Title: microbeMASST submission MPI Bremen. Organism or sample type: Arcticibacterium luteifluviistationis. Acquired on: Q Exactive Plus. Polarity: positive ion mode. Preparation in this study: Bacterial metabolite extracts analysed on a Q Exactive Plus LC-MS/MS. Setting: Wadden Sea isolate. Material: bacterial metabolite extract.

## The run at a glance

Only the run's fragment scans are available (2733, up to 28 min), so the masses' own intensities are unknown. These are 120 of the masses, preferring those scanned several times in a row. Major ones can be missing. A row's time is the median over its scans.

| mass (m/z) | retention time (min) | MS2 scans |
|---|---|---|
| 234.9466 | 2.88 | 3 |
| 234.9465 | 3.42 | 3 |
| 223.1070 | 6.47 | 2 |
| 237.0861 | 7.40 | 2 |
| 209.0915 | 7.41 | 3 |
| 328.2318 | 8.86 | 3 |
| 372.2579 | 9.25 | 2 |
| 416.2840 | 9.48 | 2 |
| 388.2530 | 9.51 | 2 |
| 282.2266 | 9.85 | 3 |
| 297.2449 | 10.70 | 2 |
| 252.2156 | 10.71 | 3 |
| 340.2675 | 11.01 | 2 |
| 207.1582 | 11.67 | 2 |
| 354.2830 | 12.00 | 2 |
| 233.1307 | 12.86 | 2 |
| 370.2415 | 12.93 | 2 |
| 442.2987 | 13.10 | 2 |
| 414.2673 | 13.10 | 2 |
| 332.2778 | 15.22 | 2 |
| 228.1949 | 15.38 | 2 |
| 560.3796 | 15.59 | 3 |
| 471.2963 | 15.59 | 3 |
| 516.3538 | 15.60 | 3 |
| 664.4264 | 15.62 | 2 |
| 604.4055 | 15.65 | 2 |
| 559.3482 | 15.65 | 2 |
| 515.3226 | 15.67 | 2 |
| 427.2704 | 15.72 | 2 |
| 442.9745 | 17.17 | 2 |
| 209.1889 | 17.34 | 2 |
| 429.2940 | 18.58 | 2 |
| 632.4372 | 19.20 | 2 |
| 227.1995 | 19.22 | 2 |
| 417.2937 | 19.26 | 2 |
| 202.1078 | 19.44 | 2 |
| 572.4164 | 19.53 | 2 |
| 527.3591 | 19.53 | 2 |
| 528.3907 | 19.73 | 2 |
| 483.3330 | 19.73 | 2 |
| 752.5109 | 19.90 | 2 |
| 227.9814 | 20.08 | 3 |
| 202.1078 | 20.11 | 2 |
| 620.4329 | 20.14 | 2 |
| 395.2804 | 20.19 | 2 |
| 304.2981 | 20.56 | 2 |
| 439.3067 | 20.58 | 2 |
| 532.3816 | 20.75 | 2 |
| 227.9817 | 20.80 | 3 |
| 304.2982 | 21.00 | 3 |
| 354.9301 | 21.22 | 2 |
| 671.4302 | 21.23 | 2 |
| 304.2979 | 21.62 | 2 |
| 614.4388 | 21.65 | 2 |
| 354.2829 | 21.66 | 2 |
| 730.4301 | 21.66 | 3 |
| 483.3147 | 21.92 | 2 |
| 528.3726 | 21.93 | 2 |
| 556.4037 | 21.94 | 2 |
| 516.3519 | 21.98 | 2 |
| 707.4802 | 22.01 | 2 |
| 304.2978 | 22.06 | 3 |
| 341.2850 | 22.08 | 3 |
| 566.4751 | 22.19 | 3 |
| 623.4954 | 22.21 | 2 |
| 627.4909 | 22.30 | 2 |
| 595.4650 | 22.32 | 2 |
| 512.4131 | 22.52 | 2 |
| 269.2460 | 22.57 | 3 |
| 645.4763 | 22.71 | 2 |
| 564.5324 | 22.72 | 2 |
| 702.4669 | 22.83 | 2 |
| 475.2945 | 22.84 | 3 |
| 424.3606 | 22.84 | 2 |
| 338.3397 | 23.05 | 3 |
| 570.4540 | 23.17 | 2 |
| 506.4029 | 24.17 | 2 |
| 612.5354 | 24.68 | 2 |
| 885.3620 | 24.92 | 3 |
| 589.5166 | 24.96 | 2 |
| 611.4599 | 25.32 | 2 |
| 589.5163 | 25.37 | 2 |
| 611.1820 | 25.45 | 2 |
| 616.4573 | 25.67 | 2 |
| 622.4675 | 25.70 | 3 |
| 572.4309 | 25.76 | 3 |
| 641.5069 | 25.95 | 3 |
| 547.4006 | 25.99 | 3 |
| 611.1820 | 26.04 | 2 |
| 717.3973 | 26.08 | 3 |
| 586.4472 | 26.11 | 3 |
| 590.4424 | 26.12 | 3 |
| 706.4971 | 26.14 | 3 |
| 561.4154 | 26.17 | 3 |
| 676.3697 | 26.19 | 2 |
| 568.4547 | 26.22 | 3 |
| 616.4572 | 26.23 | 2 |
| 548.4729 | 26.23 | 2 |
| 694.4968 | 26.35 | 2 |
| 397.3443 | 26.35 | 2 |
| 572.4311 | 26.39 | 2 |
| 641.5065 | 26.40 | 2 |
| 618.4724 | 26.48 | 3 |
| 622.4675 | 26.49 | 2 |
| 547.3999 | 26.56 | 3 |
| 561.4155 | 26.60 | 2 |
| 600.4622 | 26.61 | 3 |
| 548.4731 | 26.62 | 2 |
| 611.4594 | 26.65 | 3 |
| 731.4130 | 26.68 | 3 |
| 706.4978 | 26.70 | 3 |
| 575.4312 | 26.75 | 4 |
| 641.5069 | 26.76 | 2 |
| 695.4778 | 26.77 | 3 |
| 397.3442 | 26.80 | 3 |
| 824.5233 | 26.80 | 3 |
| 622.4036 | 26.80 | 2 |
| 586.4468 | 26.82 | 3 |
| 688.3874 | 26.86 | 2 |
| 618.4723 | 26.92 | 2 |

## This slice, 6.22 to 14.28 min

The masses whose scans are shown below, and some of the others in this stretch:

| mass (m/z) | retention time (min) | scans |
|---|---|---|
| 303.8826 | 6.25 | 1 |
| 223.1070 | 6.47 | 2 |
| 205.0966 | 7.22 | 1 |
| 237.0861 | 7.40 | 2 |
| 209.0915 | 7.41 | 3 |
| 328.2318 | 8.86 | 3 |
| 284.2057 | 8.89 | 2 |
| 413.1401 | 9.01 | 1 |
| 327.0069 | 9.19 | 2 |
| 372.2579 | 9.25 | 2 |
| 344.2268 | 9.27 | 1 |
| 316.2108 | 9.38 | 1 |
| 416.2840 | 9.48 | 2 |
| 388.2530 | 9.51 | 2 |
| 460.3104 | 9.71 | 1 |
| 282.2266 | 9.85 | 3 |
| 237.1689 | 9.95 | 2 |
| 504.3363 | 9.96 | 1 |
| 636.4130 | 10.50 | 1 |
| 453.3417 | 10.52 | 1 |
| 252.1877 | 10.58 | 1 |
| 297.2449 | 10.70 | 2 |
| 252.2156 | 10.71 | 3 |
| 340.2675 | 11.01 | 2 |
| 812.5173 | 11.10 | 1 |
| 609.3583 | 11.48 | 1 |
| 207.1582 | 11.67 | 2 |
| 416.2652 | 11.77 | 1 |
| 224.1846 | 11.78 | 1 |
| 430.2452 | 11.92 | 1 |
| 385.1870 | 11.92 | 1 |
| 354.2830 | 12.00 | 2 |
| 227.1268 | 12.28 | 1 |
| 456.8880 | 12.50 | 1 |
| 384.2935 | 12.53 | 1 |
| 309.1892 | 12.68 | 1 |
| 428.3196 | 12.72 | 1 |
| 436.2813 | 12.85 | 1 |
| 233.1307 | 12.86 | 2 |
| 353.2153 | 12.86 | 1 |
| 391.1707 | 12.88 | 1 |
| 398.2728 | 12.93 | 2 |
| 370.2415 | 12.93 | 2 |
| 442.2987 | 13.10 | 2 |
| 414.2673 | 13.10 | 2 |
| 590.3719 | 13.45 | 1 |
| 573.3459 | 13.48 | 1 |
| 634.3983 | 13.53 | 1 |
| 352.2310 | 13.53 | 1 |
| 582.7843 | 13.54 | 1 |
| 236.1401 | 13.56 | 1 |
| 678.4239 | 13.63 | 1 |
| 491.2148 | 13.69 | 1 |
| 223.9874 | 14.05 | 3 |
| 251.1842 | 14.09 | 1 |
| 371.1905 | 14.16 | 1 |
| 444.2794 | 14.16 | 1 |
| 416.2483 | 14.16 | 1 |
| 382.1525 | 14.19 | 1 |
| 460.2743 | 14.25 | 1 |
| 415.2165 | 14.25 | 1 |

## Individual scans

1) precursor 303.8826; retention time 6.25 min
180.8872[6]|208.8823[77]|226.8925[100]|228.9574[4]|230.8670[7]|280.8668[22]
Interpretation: Likely inorganic or metal-containing ion.

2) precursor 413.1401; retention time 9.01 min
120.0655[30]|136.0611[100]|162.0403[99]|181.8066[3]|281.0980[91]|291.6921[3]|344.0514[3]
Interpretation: Likely N6-Threonylcarbamoyladenosine, CC(O)C(NC(=O)Nc1ncnc2c1ncn2C1OC(CO)C(O)C1O)C(=O)O (C15H20N6O8, [M+H]+).
Structure candidates for C15H20N6O8 [M+H]+, most likely first:
  N6-Threonylcarbamoyladenosine, CC(O)C(NC(=O)Nc1ncnc2c1ncn2C1OC(CO)C(O)C1O)C(=O)O 0.76
  something else 0.24
Assigned peaks:
  m/z 120.0655 C4H10NO3+ (piece *NC(C(=O)O)C(C)O)

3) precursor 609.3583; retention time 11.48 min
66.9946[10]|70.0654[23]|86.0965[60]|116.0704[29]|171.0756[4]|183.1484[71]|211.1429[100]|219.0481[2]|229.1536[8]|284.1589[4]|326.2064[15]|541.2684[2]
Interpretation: Small ions: 116.0704 C5H10NO2+, 86.0965 C5H12N+, 70.0654 C4H8N+.

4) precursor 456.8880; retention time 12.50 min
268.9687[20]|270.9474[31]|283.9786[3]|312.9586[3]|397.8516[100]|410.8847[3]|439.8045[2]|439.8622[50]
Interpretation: Likely inorganic or metal-containing ion.

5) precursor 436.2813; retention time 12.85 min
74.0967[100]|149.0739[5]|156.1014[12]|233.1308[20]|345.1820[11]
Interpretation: Small ions: 156.1014 C8H14NO2+, 74.0967 C4H12N+.

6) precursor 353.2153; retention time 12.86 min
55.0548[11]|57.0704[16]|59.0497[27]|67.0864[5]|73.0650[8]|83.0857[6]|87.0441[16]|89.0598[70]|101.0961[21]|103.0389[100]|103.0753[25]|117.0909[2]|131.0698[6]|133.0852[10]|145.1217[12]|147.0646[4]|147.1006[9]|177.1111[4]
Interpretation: [M+H]+ of C16H32O8; best candidate, uncertain: CCCCOCCOCCOCCOCCOCCOCC(=O)O.
Structure candidates for C16H32O8 [M+H]+, most likely first:
  CCCCOCCOCCOCCOCCOCCOCC(=O)O 0.53
  something else 0.47
Assigned peaks:
  m/z 55.0548 C4H7+
  m/z 57.0704 C4H9+
  m/z 59.0497 C3H7O+
  m/z 73.0650 C4H9O+
  m/z 83.0857 C6H11+
  m/z 87.0441 C4H7O2+
  m/z 89.0598 C4H9O2+
  m/z 101.0961 C6H13O+
  m/z 103.0389 C4H7O3+
  m/z 103.0753 C5H11O2+
  m/z 131.0698 C6H11O3+
  m/z 133.0852 C6H13O3+
  m/z 145.1217 C8H17O2+
  m/z 147.0646 C6H11O4+
  m/z 147.1006 C7H15O3+

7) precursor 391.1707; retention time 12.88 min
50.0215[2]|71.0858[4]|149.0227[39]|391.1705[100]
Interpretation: Comes out with scan 6, and the two masses fit one molecule, C16H32O8, as [M+H]+ there and [M+K]+ here. From this scan alone: Tentative composition C19H28NaO7+. This scan alone may not settle the call.
Assigned peaks:
  m/z 71.0858 C5H11+
  m/z 149.0227 C8H5O3+
  m/z 391.1705 precursor

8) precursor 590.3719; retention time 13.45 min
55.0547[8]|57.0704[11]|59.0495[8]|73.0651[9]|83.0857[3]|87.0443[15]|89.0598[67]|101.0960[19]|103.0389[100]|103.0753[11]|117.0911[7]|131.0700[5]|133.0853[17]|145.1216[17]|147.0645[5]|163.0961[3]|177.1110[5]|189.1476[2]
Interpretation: [M+NH4]+ of C26H52O13; best candidate, uncertain: CCCCOCCOCCOCCOCCOCCOCCOCCOCCOCCOCCOCC(=O)O.
Structure candidates for C26H52O13 [M+NH4]+, most likely first:
  CCCCOCCOCCOCCOCCOCCOCCOCCOCCOCCOCCOCC(=O)O 0.68
  something else 0.32
Assigned peaks:
  m/z 55.0547 C4H7+
  m/z 57.0704 C4H9+
  m/z 59.0495 C3H7O+
  m/z 73.0651 C4H9O+
  m/z 87.0443 C4H7O2+
  m/z 89.0598 C4H9O2+
  m/z 101.0960 C6H13O+
  m/z 103.0389 C4H7O3+
  m/z 103.0753 C5H11O2+
  m/z 117.0911 C6H13O2+
  m/z 131.0700 C6H11O3+
  m/z 133.0853 C6H13O3+
  m/z 145.1216 C8H17O2+
  m/z 147.0645 C6H11O4+
  m/z 177.1110 C8H17O4+

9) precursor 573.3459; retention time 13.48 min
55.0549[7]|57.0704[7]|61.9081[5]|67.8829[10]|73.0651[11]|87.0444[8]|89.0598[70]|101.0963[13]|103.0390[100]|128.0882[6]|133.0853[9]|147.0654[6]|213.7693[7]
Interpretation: Appears at about the same time as scan 8, and together they fit one molecule, C26H52O13, as [M+NH4]+ there and [M+H]+ here. The ion is then C26H53O13+.
Assigned peaks:
  m/z 55.0549 C4H7+
  m/z 57.0704 C4H9+
  m/z 73.0651 C4H9O+
  m/z 87.0444 C4H7O2+
  m/z 89.0598 C4H9O2+
  m/z 101.0963 C6H13O+
  m/z 103.0390 C4H7O3+
  m/z 133.0853 C6H13O3+
  m/z 147.0654 C6H11O4+

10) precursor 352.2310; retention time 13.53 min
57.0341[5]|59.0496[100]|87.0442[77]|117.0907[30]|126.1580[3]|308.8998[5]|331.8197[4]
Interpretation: Likely formula C16H30O7 ([M+NH4]+, ion C16H34NO7+).
Assigned peaks:
  m/z 57.0341 C3H5O+
  m/z 59.0496 C3H7O+
  m/z 87.0442 C4H7O2+
  m/z 117.0907 C6H13O2+

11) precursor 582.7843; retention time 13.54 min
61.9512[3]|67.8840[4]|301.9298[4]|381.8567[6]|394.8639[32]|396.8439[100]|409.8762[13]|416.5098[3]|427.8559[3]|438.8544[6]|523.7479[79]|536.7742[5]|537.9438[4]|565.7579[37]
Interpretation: Likely inorganic or metal-containing ion.

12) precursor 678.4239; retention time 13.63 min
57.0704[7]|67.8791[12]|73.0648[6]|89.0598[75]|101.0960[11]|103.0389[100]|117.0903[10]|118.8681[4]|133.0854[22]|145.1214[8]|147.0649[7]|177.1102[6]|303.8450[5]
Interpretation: Formula candidates: C30H64NO15+, score 0.64. If right, neutral C30H60O15, [M+NH4]+. Under C30H64NO15+: assigned product ions: 147.0649 C6H11O4+, 145.1214 C8H17O2+, 133.0854 C6H13O3+, 117.0903 C6H13O2+, 103.0389 C4H7O3+, 101.0960 C6H13O+, 89.0598 C4H9O2+, 73.0648 C4H9O+, 57.0704 C4H9+.

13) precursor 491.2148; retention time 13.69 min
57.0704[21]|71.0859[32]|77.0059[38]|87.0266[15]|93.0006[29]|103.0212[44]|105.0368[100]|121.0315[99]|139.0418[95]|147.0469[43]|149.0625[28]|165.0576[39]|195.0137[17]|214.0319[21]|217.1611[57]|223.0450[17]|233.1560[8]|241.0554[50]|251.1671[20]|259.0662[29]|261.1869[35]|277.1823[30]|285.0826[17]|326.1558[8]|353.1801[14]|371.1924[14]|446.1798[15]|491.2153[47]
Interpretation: Small ions: 71.0859 C5H11+, 57.0704 C4H9+. Formula candidates: C20H35N4O8S+, score 0.11.

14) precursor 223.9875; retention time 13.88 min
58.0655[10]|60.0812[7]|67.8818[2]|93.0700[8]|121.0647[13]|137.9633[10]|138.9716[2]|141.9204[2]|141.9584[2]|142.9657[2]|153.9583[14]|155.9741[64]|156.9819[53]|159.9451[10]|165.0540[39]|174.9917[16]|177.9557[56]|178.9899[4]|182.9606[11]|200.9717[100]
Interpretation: Likely inorganic or metal-containing ion.

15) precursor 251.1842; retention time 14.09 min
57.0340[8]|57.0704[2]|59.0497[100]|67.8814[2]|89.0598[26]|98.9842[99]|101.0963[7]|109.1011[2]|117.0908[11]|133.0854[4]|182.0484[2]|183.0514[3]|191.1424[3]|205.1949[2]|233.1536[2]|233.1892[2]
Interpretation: Tentatively Tetrapropylene glycol, CC(O)COC(C)COC(C)COC(C)CO or a related isomer (C12H26O5, [M+H]+). Likely class: Organooxygen compounds.
Structure candidates for C12H26O5 [M+H]+, most likely first:
  Tetrapropylene glycol, CC(O)COC(C)COC(C)COC(C)CO 0.41
  3-[3-[3-(3-hydroxypropoxy)propoxy]propoxy]propan-1-ol, OCCCOCCCOCCCOCCCO 0.10
  CC(O)COCC(C)OC(C)COCC(C)O 0.06
  CC(O)COC(C)COCC(C)OCC(C)O 0.06
  1-[2-[2-(2-hydroxypropoxy)propoxy]propoxy]propan-2-ol, CC(O)COCC(C)OCC(C)OCC(C)O 0.06
  something else 0.31
Assigned peaks:
  m/z 57.0340 C3H5O+
  m/z 59.0497 C3H7O+
  m/z 89.0598 C4H9O2+
  m/z 101.0963 C6H13O+
  m/z 117.0908 C6H13O2+
  m/z 133.0854 C6H13O3+

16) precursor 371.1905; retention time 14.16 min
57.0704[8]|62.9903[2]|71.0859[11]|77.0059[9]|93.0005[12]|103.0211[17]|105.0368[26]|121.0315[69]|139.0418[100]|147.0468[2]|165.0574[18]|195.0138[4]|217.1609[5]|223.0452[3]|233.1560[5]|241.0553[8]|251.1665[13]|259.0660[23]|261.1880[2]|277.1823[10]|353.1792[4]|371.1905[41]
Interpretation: Tentative composition C16H35O5S2+.
Assigned peaks:
  m/z 57.0704 C4H9+
  m/z 71.0859 C5H11+
  m/z 77.0059 C2H5OS+
  m/z 93.0005 C2H5O2S+
  m/z 103.0211 C4H7OS+
  m/z 105.0368 C4H9OS+
  m/z 121.0315 C4H9O2S+
  m/z 139.0418 C4H11O3S+
  m/z 165.0574 C6H13O3S+
  m/z 195.0138 C6H11O3S2+
  m/z 217.1609 C12H25OS+
  m/z 233.1560 C12H25O2S+
  m/z 241.0553 C8H17O4S2+
  m/z 251.1665 C12H27O3S+
  m/z 259.0660 C8H19O5S2+
  m/z 277.1823 C14H29O3S+ loss of C2H6O2S
  m/z 371.1905 precursor

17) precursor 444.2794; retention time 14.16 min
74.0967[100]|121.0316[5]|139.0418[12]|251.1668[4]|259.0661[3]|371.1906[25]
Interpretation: Small ions: 74.0967 C4H12N+.

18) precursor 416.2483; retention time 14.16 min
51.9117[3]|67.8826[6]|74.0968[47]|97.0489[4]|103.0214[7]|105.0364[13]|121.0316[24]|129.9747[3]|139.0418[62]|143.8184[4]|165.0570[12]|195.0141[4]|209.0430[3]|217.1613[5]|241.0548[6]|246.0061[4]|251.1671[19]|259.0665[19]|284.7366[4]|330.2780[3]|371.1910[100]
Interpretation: Losses from the precursor: C2H7N to 371.1910. Small ions: 74.0968 C4H12N+.

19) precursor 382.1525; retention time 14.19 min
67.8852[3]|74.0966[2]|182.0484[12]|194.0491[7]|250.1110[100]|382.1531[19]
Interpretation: Likely CSc1nc(NCC=C(C)C)c2ncn(C3OC(CO)C(O)C3O)c2n1 (C16H23N5O4S, [M+H]+). Likely class: Purine nucleosides.
Structure candidates for C16H23N5O4S [M+H]+, most likely first:
  CSc1nc(NCC=C(C)C)c2ncn(C3OC(CO)C(O)C3O)c2n1 0.73
  something else 0.27
Assigned peaks:
  m/z 194.0491 C7H8N5S+
  m/z 250.1110 C11H16N5S+ (piece *n1cnc2c(NCC=C(C)C)nc(SC)nc21)
  m/z 382.1531 precursor

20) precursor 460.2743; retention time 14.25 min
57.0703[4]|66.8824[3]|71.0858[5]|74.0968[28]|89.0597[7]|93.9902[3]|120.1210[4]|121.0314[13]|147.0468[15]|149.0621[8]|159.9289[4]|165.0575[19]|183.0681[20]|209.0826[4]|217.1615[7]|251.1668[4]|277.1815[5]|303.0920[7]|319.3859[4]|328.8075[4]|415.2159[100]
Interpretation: Small ions: 89.0597 C4H9O2+, 74.0968 C4H12N+.

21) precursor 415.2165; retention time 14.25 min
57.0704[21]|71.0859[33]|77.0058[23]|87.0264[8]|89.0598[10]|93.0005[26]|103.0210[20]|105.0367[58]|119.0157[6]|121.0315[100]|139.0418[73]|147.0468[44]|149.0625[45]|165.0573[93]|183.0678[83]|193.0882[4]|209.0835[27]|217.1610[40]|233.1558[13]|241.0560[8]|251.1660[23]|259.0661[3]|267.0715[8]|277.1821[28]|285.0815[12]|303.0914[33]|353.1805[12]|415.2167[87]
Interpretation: Small ions: 89.0598 C4H9O2+, 71.0859 C5H11+, 57.0704 C4H9+.

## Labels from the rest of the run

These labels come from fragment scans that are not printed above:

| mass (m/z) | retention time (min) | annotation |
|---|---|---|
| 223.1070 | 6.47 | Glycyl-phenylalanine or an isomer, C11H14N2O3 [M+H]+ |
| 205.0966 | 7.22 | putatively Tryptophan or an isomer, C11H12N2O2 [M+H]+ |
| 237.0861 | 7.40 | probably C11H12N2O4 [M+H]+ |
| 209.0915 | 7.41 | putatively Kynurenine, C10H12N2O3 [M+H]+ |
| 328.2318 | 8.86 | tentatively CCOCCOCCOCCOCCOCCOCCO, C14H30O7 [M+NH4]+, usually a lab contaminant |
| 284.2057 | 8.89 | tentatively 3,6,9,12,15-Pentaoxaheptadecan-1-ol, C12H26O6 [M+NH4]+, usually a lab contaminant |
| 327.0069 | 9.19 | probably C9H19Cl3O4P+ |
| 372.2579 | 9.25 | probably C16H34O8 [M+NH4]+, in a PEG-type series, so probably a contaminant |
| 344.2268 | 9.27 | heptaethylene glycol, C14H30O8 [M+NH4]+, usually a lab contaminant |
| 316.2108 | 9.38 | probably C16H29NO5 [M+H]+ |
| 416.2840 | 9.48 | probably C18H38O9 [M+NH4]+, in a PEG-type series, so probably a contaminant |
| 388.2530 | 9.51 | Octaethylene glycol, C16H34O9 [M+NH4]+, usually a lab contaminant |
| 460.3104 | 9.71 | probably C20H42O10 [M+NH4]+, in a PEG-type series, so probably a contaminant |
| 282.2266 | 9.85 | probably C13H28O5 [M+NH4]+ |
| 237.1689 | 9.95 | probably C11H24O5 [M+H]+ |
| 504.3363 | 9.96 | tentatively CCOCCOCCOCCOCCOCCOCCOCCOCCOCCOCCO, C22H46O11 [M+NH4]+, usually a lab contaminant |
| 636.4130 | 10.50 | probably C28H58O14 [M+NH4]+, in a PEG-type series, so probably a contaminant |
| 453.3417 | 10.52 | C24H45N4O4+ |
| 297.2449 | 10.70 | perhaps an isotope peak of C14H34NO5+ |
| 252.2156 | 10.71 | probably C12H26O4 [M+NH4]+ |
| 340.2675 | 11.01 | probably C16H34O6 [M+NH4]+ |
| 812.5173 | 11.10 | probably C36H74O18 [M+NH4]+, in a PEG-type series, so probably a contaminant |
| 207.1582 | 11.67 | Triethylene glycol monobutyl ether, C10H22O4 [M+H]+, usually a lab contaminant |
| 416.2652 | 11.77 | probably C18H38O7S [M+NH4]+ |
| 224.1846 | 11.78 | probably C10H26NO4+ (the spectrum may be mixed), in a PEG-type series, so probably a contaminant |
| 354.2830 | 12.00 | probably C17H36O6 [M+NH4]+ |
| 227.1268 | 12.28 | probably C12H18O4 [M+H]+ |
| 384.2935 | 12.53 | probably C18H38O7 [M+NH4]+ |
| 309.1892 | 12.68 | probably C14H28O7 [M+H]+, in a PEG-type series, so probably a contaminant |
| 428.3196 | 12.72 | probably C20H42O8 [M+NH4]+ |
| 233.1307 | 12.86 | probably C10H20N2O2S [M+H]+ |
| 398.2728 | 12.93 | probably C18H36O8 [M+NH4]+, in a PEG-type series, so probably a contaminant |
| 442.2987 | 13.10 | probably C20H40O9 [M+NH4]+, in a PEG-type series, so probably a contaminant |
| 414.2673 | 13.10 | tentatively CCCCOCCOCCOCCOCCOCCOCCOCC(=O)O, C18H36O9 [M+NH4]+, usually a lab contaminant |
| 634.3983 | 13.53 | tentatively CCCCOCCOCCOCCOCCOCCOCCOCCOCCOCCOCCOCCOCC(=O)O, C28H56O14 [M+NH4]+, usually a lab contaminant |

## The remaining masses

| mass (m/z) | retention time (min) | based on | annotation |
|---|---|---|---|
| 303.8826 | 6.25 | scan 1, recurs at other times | probably an inorganic or metal-containing ion (perhaps background, or a peak's tail) |
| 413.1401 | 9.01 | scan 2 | likely N6-Threonylcarbamoyladenosine, C15H20N6O8 [M+H]+ |
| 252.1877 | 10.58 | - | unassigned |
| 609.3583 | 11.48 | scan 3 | unassigned |
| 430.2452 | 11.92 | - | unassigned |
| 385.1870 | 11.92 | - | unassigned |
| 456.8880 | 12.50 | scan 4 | probably an inorganic or metal-containing ion |
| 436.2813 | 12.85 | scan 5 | unassigned |
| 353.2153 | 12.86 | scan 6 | tentatively CCCCOCCOCCOCCOCCOCCOCC(=O)O, C16H32O8 [M+H]+, usually a lab contaminant |
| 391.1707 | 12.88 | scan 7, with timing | tentatively C19H28NaO7+, though it may just be [M+K]+ of the molecule that gives 353.2153 (tentatively CCCCOCCOCCOCCOCCOCCOCC(=O)O), usually a lab contaminant |
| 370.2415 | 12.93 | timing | probably [M+NH4]+ of the molecule that gives 353.2153 (tentatively CCCCOCCOCCOCCOCCOCCOCC(=O)O), usually a lab contaminant |
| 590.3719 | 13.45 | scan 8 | tentatively CCCCOCCOCCOCCOCCOCCOCCOCCOCCOCCOCCOCC(=O)O, C26H52O13 [M+NH4]+, usually a lab contaminant |
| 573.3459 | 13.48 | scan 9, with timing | probably [M+H]+ of the molecule that gives 590.3719 (tentatively CCCCOCCOCCOCCOCCOCCOCCOCCOCCOCCOCCOCC(=O)O), usually a lab contaminant |
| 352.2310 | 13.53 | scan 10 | probably C16H30O7 [M+NH4]+ |
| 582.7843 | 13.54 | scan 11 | probably an inorganic or metal-containing ion |
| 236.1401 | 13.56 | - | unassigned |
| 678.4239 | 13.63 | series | likely an ethoxylated polymer, one of a series with steps of C2H4O |
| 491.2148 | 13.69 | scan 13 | unassigned |
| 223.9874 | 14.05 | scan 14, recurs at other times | probably an inorganic or metal-containing ion (perhaps background, or a peak's tail) |
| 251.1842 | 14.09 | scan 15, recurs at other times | tentatively Tetrapropylene glycol or an isomer, C12H26O5 [M+H]+, usually a lab contaminant (perhaps background, or a peak's tail) |
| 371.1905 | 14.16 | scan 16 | tentatively C16H35O5S2+ |
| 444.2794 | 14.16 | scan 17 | unassigned |
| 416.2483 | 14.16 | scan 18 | unassigned |
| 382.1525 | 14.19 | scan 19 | likely CSc1nc(NCC=C(C)C)c2ncn(C3OC(CO)C(O)C3O)c2n1, C16H23N5O4S [M+H]+ |
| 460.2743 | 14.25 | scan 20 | unassigned |
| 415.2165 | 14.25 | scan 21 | unassigned |

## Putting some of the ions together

- At 12.86 min, 2 masses probably come from one molecule, tentatively CCCCOCCOCCOCCOCCOCCOCC(=O)O (C16H32O8), usually a lab contaminant: 353.2153 [M+H]+ and 370.2415 [M+NH4]+.
- At 13.45 min, 2 masses probably come from one molecule, tentatively CCCCOCCOCCOCCOCCOCCOCCOCCOCCOCCOCCOCC(=O)O (C26H52O13), usually a lab contaminant: 590.3719 [M+NH4]+ and 573.3459 [M+H]+.